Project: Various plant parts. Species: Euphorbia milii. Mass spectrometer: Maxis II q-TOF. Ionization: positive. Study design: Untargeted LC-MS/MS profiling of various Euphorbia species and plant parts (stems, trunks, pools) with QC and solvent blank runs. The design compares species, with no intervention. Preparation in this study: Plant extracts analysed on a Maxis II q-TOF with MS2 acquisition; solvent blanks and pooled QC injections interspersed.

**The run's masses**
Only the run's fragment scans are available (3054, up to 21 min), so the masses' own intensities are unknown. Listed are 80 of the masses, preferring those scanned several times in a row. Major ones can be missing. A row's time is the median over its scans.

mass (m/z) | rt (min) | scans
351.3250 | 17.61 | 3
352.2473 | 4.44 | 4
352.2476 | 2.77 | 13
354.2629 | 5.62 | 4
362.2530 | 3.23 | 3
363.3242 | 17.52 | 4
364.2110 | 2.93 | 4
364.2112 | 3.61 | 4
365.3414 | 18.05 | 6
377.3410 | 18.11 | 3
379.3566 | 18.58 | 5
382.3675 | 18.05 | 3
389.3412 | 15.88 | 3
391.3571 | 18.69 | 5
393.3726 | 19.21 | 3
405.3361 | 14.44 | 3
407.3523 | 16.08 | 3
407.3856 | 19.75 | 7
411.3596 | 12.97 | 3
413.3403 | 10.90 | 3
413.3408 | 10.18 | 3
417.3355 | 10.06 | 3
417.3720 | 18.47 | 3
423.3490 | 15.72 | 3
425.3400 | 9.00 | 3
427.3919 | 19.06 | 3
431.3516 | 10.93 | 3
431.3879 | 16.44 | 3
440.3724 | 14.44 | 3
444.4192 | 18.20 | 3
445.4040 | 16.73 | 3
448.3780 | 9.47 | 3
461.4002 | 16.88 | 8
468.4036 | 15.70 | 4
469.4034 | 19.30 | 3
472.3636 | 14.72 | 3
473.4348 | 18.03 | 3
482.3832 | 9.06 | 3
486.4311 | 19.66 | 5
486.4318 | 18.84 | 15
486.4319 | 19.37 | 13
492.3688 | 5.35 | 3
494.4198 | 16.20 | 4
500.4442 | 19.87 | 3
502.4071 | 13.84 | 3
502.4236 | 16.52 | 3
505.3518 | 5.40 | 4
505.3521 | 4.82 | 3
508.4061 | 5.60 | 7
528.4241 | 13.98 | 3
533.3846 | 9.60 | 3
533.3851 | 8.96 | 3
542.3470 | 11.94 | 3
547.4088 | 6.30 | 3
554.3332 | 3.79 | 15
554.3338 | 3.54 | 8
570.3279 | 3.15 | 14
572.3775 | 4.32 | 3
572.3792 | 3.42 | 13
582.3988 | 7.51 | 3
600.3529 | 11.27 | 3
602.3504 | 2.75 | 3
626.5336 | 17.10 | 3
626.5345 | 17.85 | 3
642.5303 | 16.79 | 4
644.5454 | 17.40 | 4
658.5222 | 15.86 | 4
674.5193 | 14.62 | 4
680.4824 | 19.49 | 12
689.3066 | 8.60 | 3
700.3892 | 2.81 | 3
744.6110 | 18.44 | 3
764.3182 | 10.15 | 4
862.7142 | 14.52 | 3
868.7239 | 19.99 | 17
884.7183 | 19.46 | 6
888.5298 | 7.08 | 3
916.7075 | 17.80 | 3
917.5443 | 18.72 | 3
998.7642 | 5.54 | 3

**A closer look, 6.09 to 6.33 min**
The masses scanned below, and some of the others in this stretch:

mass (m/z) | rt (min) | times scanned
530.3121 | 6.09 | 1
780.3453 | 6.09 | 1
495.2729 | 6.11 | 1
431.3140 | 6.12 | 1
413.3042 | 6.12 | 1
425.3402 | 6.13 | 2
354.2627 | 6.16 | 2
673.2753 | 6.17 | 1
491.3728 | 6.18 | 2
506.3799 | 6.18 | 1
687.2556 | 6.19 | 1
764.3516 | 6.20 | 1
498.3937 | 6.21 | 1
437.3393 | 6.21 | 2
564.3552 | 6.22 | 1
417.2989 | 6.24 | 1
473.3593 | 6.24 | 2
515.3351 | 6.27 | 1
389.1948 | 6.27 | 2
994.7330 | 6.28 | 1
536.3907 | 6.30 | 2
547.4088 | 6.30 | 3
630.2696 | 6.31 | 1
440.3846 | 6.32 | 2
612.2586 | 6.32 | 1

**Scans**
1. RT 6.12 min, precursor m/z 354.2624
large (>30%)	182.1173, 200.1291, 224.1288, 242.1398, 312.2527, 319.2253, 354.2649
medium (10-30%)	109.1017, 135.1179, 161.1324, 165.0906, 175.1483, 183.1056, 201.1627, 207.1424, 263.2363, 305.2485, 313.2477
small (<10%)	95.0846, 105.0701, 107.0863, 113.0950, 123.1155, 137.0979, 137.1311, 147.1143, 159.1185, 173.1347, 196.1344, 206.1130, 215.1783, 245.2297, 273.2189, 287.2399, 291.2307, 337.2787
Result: Ion formula probably C20H36NO4+.
Fragment ions: 354.2649 C20H36NO4+ (precursor) | 319.2253 C20H31O3+ loss of H2O + NH3 | 312.2527 C18H34NO3+ loss of C2H2O | 291.2307 C19H31O2+ loss of CH5NO2 | 273.2189 C19H29O+ | 263.2363 C18H31O+ loss of C2H5NO3 | 242.1398 C12H20NO4+ | 224.1288 C12H18NO3+ | 200.1291 C10H18NO3+ | 196.1344 C11H18NO2+ | 182.1173 C10H16NO2+ | 175.1483 C13H19+ | 165.0906 C10H13O2+ | 137.1311 C10H17+ | 135.1179 C10H15+ | 123.1155 C9H15+ | 113.0950 C7H13O+ | 109.1017 C8H13+ | 107.0863 C8H11+ | 105.0701 C8H9+ | 95.0846 C7H11+

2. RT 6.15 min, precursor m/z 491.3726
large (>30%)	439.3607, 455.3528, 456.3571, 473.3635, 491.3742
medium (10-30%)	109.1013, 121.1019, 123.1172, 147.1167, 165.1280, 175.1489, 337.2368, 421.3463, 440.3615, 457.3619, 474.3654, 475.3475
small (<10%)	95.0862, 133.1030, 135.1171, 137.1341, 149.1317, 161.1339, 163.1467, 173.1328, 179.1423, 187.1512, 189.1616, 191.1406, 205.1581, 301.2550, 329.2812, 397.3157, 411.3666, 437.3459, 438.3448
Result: Ion formula probably C30H51O5+.
Fragment ions: 491.3742 C30H51O5+ (precursor) | 473.3635 C30H49O4+ loss of H2O | 455.3528 C30H47O3+ loss of 2 H2O | 337.2368 C20H33O4+ | 329.2812 C23H37O+ | 301.2550 C21H33O+ | 205.1581 C14H21O+ | 191.1406 C13H19O+ | 189.1616 C14H21+ | 179.1423 C12H19O+ | 175.1489 C13H19+ | 173.1328 C13H17+ | 165.1280 C11H17O+ | 163.1467 C12H19+ | 147.1167 C11H15+ | 137.1341 C10H17+ | 135.1171 C10H15+ | 123.1172 C9H15+ | 109.1013 C8H13+ | 95.0862 C7H11+

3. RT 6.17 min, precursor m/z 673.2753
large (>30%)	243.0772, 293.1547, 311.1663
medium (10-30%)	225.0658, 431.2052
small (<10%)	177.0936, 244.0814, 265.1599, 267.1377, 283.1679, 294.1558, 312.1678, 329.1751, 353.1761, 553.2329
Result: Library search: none. Formula: undetermined.

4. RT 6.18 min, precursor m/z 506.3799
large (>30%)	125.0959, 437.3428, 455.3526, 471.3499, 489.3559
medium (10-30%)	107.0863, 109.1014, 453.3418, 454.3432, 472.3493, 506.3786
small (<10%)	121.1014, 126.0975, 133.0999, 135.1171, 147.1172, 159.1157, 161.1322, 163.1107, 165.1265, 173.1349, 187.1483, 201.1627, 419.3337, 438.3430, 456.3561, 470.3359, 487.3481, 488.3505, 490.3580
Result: C30H52NO5+; most likely C30H48O5 as [M+NH4]+. No structure assigned.
Fragment ions: 506.3786 C30H52NO5+ (precursor) | 489.3559 C30H49O5+ loss of NH3 | 471.3499 C30H47O4+ loss of H2O + NH3 | 201.1627 C15H21+ | 187.1483 C14H19+ | 165.1265 C11H17O+ | 163.1107 C11H15O+ | 159.1157 C12H15+ | 147.1172 C11H15+ | 135.1171 C10H15+ | 125.0959 C8H13O+ | 109.1014 C8H13+ | 107.0863 C8H11+

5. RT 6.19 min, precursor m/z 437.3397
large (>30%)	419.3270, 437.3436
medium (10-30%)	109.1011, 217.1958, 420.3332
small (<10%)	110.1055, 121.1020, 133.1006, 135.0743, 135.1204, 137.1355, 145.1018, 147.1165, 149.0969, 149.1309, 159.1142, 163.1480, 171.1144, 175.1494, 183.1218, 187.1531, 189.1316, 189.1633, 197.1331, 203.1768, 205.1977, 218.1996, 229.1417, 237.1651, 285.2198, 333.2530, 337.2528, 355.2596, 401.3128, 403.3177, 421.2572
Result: Ion formula probably C30H45O2+. A better scan would help confirm this.
Fragment ions: 437.3436 C30H45O2+ (precursor) | 419.3270 C30H43O+ loss of H2O | 355.2596 C24H35O2+ loss of C6H10 | 337.2528 C24H33O+ | 285.2198 C20H29O+ | 237.1651 C18H21+ | 217.1958 C16H25+ | 203.1768 C15H23+ | 197.1331 C15H17+ | 189.1633 C14H21+ | 175.1494 C13H19+ | 163.1480 C12H19+ | 149.0969 C10H13O+ | 147.1165 C11H15+ | 145.1018 C11H13+ | 109.1011 C8H13+

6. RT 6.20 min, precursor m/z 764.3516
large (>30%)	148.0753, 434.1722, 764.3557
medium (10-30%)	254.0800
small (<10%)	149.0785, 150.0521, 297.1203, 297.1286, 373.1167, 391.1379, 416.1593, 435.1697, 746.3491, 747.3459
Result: C44H50N3O9+; most likely C44H49N3O9 as [M+H]+. No structure assigned.
Fragment ions: 764.3557 C44H50N3O9+ (precursor) | 746.3491 C44H48N3O8+ loss of H2O | 391.1379 C20H23O8+ | 373.1167 C22H17N2O4+ | 254.0800 C15H12NO3+ | 148.0753 C9H10NO+

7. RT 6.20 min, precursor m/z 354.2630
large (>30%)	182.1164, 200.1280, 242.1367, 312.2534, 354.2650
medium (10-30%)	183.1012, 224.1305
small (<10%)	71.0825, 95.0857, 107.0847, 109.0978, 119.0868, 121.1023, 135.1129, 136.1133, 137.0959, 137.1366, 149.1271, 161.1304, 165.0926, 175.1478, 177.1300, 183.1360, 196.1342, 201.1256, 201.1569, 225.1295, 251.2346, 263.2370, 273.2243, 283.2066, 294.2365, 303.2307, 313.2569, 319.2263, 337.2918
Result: Composition C20H36NO4+; not identified further.
Fragment ions: 354.2650 C20H36NO4+ (precursor) | 319.2263 C20H31O3+ loss of H2O + NH3 | 312.2534 C18H34NO3+ loss of C2H2O | 283.2066 C20H27O+ | 263.2370 C18H31O+ loss of C2H5NO3 | 251.2346 C17H31O+ | 242.1367 C12H20NO4+ | 200.1280 C10H18NO3+ | 196.1342 C11H18NO2+ | 183.1360 C11H19O2+ | 183.1012 C10H15O3+ | 182.1164 C10H16NO2+ | 175.1478 C13H19+ | 165.0926 C10H13O2+ | 137.0959 C9H13O+ | 136.1133 C9H14N+ | 119.0868 C9H11+ | 107.0847 C8H11+ | 95.0857 C7H11+

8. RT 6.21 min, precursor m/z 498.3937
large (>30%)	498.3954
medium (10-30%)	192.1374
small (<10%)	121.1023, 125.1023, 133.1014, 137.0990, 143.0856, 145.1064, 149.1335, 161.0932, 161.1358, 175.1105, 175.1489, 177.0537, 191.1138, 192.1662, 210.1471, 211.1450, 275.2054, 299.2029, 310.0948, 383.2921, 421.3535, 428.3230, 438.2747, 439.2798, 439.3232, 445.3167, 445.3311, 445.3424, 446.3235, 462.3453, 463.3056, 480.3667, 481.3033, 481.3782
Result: Ion formula probably C32H52NO3+. This ion alone may not settle the call.
Fragment ions: 498.3954 C32H52NO3+ (precursor) | 445.3424 C32H45O+ loss of 2 H2O + NH3 | 439.3232 C29H43O3+ loss of C3H9N | 383.2921 C26H39O2+ | 299.2029 C20H27O2+ | 210.1471 C12H20NO2+ | 192.1374 C12H18NO+ | 177.0537 C10H9O3+ | 175.1489 C13H19+ | 175.1105 C12H15O+ | 143.0856 C11H11+

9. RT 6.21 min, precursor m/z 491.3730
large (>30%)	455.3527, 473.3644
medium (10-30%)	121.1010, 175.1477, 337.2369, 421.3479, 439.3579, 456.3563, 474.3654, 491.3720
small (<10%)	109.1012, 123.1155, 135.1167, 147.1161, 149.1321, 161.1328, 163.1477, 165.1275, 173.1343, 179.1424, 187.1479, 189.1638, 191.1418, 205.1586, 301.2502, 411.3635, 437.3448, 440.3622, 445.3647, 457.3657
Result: Ion formula probably C30H51O5+.
Fragment ions: 491.3720 C30H51O5+ (precursor) | 473.3644 C30H49O4+ loss of H2O | 455.3527 C30H47O3+ loss of 2 H2O | 445.3647 C29H49O3+ loss of CH2O2 | 437.3448 C30H45O2+ loss of 3 H2O | 411.3635 C29H47O+ loss of CH4O4 | 337.2369 C20H33O4+ | 301.2502 C21H33O+ | 205.1586 C14H21O+ | 191.1418 C13H19O+ | 189.1638 C14H21+ | 187.1479 C14H19+ | 179.1424 C12H19O+ | 175.1477 C13H19+ | 165.1275 C11H17O+ | 163.1477 C12H19+ | 147.1161 C11H15+ | 135.1167 C10H15+ | 123.1155 C9H15+ | 109.1012 C8H13+

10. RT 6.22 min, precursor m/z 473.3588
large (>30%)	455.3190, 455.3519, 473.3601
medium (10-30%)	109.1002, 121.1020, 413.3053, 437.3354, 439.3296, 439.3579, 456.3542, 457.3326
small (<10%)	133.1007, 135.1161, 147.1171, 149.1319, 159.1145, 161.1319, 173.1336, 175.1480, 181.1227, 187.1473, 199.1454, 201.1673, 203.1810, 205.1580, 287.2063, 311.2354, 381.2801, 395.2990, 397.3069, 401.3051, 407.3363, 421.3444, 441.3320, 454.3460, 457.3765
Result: Ion formula probably C30H49O4+.
Fragment ions: 473.3601 C30H49O4+ (precursor) | 457.3326 C29H45O4+ loss of CH4 | 455.3519 C30H47O3+ loss of H2O | 441.3320 C29H45O3+ loss of CH4O | 437.3354 C30H45O2+ loss of 2 H2O | 413.3053 C27H41O3+ loss of C3H8O | 401.3051 C26H41O3+ loss of C4H8O | 397.3069 C27H41O2+ loss of C3H8O2 | 311.2354 C22H31O+ | 205.1580 C14H21O+ | 203.1810 C15H23+ | 199.1454 C15H19+ | 187.1473 C14H19+ | 181.1227 C11H17O2+ | 175.1480 C13H19+ | 173.1336 C13H17+ | 147.1171 C11H15+ | 135.1161 C10H15+ | 109.1002 C8H13+

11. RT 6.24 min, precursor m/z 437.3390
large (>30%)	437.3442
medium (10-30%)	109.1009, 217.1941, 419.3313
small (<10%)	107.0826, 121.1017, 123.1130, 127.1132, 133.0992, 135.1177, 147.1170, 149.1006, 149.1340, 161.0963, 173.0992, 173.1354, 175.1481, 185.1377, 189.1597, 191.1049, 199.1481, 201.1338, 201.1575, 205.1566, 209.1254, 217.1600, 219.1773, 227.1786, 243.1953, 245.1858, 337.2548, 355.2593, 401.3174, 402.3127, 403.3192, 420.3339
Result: Ion formula probably C30H45O2+.
Fragment ions: 437.3442 C30H45O2+ (precursor) | 419.3313 C30H43O+ loss of H2O | 401.3174 C30H41+ loss of 2 H2O | 355.2593 C24H35O2+ loss of C6H10 | 337.2548 C24H33O+ | 227.1786 C17H23+ | 217.1941 C16H25+ | 217.1600 C15H21O+ | 205.1566 C14H21O+ | 199.1481 C15H19+ | 191.1049 C12H15O2+ | 175.1481 C13H19+ | 161.0963 C11H13O+ | 147.1170 C11H15+ | 135.1177 C10H15+ | 127.1132 C8H15O+ | 109.1009 C8H13+

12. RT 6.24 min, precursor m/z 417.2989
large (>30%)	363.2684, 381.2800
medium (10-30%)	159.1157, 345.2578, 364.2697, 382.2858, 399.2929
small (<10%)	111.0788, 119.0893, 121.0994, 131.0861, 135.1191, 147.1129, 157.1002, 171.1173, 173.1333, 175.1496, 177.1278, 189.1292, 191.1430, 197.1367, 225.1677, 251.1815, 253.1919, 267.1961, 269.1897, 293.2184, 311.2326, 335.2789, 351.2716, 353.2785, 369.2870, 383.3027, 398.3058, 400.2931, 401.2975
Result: C26H41O4+; most likely C26H40O4 as [M+H]+. No structure assigned.
Fragment ions: 399.2929 C26H39O3+ loss of H2O | 381.2800 C26H37O2+ loss of 2 H2O | 363.2684 C26H35O+ loss of 3 H2O | 351.2716 C25H35O+ | 345.2578 C26H33+ | 311.2326 C22H31O+ | 269.1897 C19H25O+ | 267.1961 C16H27O3+ | 253.1919 C19H25+ | 191.1430 C13H19O+ | 189.1292 C13H17O+ | 177.1278 C12H17O+ | 175.1496 C13H19+ | 173.1333 C13H17+ | 171.1173 C13H15+ | 159.1157 C12H15+ | 157.1002 C12H13+ | 131.0861 C10H11+ | 111.0788 C7H11O+
Structure candidates for C26H40O4 [M+H]+, most likely first: CC=C1C(=O)C2C(CCC3(C)C(C(C)CCC(=O)O)CCC23)C2(C)CCC(O)CC12: 0.20 | C=CC1C(=O)C2C3CCC(C(C)CCC(=O)O)C3(C)CCC2C2(C)CCC(O)CC12: 0.13 | CC(CCC(=O)O)C1CCC2C3C(=O)CC4CC(C)(C)CCC4(C)C3CC(=O)C12C: 0.03 | not listed: 0.64

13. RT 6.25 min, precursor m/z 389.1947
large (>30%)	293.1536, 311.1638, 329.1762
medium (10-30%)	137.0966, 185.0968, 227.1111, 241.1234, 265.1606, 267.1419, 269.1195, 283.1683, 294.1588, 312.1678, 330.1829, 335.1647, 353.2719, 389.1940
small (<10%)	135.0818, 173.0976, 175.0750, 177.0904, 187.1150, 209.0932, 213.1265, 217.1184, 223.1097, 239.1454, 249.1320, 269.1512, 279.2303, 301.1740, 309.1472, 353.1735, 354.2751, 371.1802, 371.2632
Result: Composition C22H29O6+; not identified further. Likely class: Prenol lipids.
Fragment ions: 389.1940 C22H29O6+ (precursor) | 371.1802 C22H27O5+ loss of H2O | 353.1735 C22H25O4+ loss of 2 H2O | 335.1647 C22H23O3+ loss of 3 H2O | 329.1762 C20H25O4+ loss of C2H4O2 | 311.1638 C20H23O3+ loss of C2H6O3 | 309.1472 C20H21O3+ | 293.1536 C20H21O2+ | 283.1683 C19H23O2+ | 269.1512 C18H21O2+ | 269.1195 C17H17O3+ | 265.1606 C19H21O+ | 249.1320 C11H21O6+ | 241.1234 C16H17O2+ | 239.1454 C17H19O+ | 223.1097 C16H15O+ | 213.1265 C15H17O+ | 209.0932 C15H13O+ | 185.0968 C13H13O+ | 177.0904 C11H13O2+ | 175.0750 C11H11O2+ | 173.0976 C12H13O+ | 137.0966 C9H13O+ | 135.0818 C9H11O+

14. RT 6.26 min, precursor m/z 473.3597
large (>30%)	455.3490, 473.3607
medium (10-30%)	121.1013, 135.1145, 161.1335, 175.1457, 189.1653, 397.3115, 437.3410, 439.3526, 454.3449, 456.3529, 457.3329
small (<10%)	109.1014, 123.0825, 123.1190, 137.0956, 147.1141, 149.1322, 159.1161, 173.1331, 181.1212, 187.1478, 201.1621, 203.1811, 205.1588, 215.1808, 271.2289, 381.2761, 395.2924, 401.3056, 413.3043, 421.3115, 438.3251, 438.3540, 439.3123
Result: Ion formula probably C30H49O4+.
Fragment ions: 473.3607 C30H49O4+ (precursor) | 457.3329 C29H45O4+ loss of CH4 | 455.3490 C30H47O3+ loss of H2O | 437.3410 C30H45O2+ loss of 2 H2O | 421.3115 C29H41O2+ | 413.3043 C27H41O3+ loss of C3H8O | 401.3056 C26H41O3+ loss of C4H8O | 397.3115 C27H41O2+ loss of C3H8O2 | 395.2924 C27H39O2+ | 271.2289 C16H31O3+ | 215.1808 C16H23+ | 205.1588 C14H21O+ | 203.1811 C15H23+ | 201.1621 C15H21+ | 189.1653 C14H21+ | 187.1478 C14H19+ | 181.1212 C11H17O2+ | 175.1457 C13H19+ | 173.1331 C13H17+ | 159.1161 C12H15+ | 137.0956 C9H13O+ | 109.1014 C8H13+

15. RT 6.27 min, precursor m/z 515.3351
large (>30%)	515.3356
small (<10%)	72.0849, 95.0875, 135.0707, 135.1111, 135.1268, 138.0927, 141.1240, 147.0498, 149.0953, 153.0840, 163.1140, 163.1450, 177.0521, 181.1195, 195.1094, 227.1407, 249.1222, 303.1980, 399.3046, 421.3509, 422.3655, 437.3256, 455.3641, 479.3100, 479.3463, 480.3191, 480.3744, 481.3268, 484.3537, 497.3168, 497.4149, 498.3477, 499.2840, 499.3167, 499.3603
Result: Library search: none. Formula: undetermined. Mass differences fit 2 H2O to 479.3100. Fragments with one fitting formula: 138.0927 C8H12NO+, 135.1111 C5H15N2O2+.

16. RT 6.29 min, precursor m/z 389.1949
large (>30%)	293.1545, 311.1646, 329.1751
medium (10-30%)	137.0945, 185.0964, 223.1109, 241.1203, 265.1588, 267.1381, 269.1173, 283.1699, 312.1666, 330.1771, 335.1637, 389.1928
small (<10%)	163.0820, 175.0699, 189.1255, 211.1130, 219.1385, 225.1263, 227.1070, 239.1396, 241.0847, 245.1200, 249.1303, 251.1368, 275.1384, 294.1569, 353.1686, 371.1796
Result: C22H29O6+; most likely C22H28O6 as [M+H]+. No structure assigned. Likely class: Prenol lipids.
Fragment ions: 389.1928 C22H29O6+ (precursor) | 335.1637 C22H23O3+ loss of 3 H2O | 329.1751 C20H25O4+ loss of C2H4O2 | 311.1646 C20H23O3+ loss of C2H6O3 | 293.1545 C20H21O2+ | 283.1699 C19H23O2+ | 269.1173 C17H17O3+ | 267.1381 C18H19O2+ | 265.1588 C19H21O+ | 249.1303 C11H21O6+ | 241.1203 C16H17O2+ | 241.0847 C15H13O3+ | 227.1070 C15H15O2+ | 225.1263 C16H17O+ | 223.1109 C16H15O+ | 219.1385 C14H19O2+ | 211.1130 C15H15O+ | 189.1255 C13H17O+ | 185.0964 C13H13O+ | 137.0945 C9H13O+

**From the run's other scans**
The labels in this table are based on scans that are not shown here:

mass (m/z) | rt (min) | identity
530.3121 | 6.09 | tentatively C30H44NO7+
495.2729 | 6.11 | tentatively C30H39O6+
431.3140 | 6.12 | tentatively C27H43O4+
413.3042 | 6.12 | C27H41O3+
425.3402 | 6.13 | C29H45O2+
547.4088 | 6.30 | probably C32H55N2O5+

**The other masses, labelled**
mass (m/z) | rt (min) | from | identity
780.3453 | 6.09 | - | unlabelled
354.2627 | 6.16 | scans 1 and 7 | tentatively C20H36NO4+
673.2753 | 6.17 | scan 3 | unlabelled
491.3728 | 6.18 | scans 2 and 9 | tentatively C30H51O5+
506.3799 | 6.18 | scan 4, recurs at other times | probably C30H48O5 [M+NH4]+ (perhaps background, or a peak's tail)
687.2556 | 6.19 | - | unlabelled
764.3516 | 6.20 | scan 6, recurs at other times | probably C44H49N3O9 [M+H]+ (perhaps background, or a peak's tail)
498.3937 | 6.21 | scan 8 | tentatively C32H52NO3+
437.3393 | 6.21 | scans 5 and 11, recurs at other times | tentatively C30H45O2+ (perhaps background, or a peak's tail)
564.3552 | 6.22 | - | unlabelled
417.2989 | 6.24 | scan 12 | probably C26H40O4 [M+H]+
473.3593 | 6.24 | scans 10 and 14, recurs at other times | tentatively C30H49O4+ (perhaps background, or a peak's tail)
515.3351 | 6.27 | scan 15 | unlabelled
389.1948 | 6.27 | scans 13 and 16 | probably C22H28O6 [M+H]+
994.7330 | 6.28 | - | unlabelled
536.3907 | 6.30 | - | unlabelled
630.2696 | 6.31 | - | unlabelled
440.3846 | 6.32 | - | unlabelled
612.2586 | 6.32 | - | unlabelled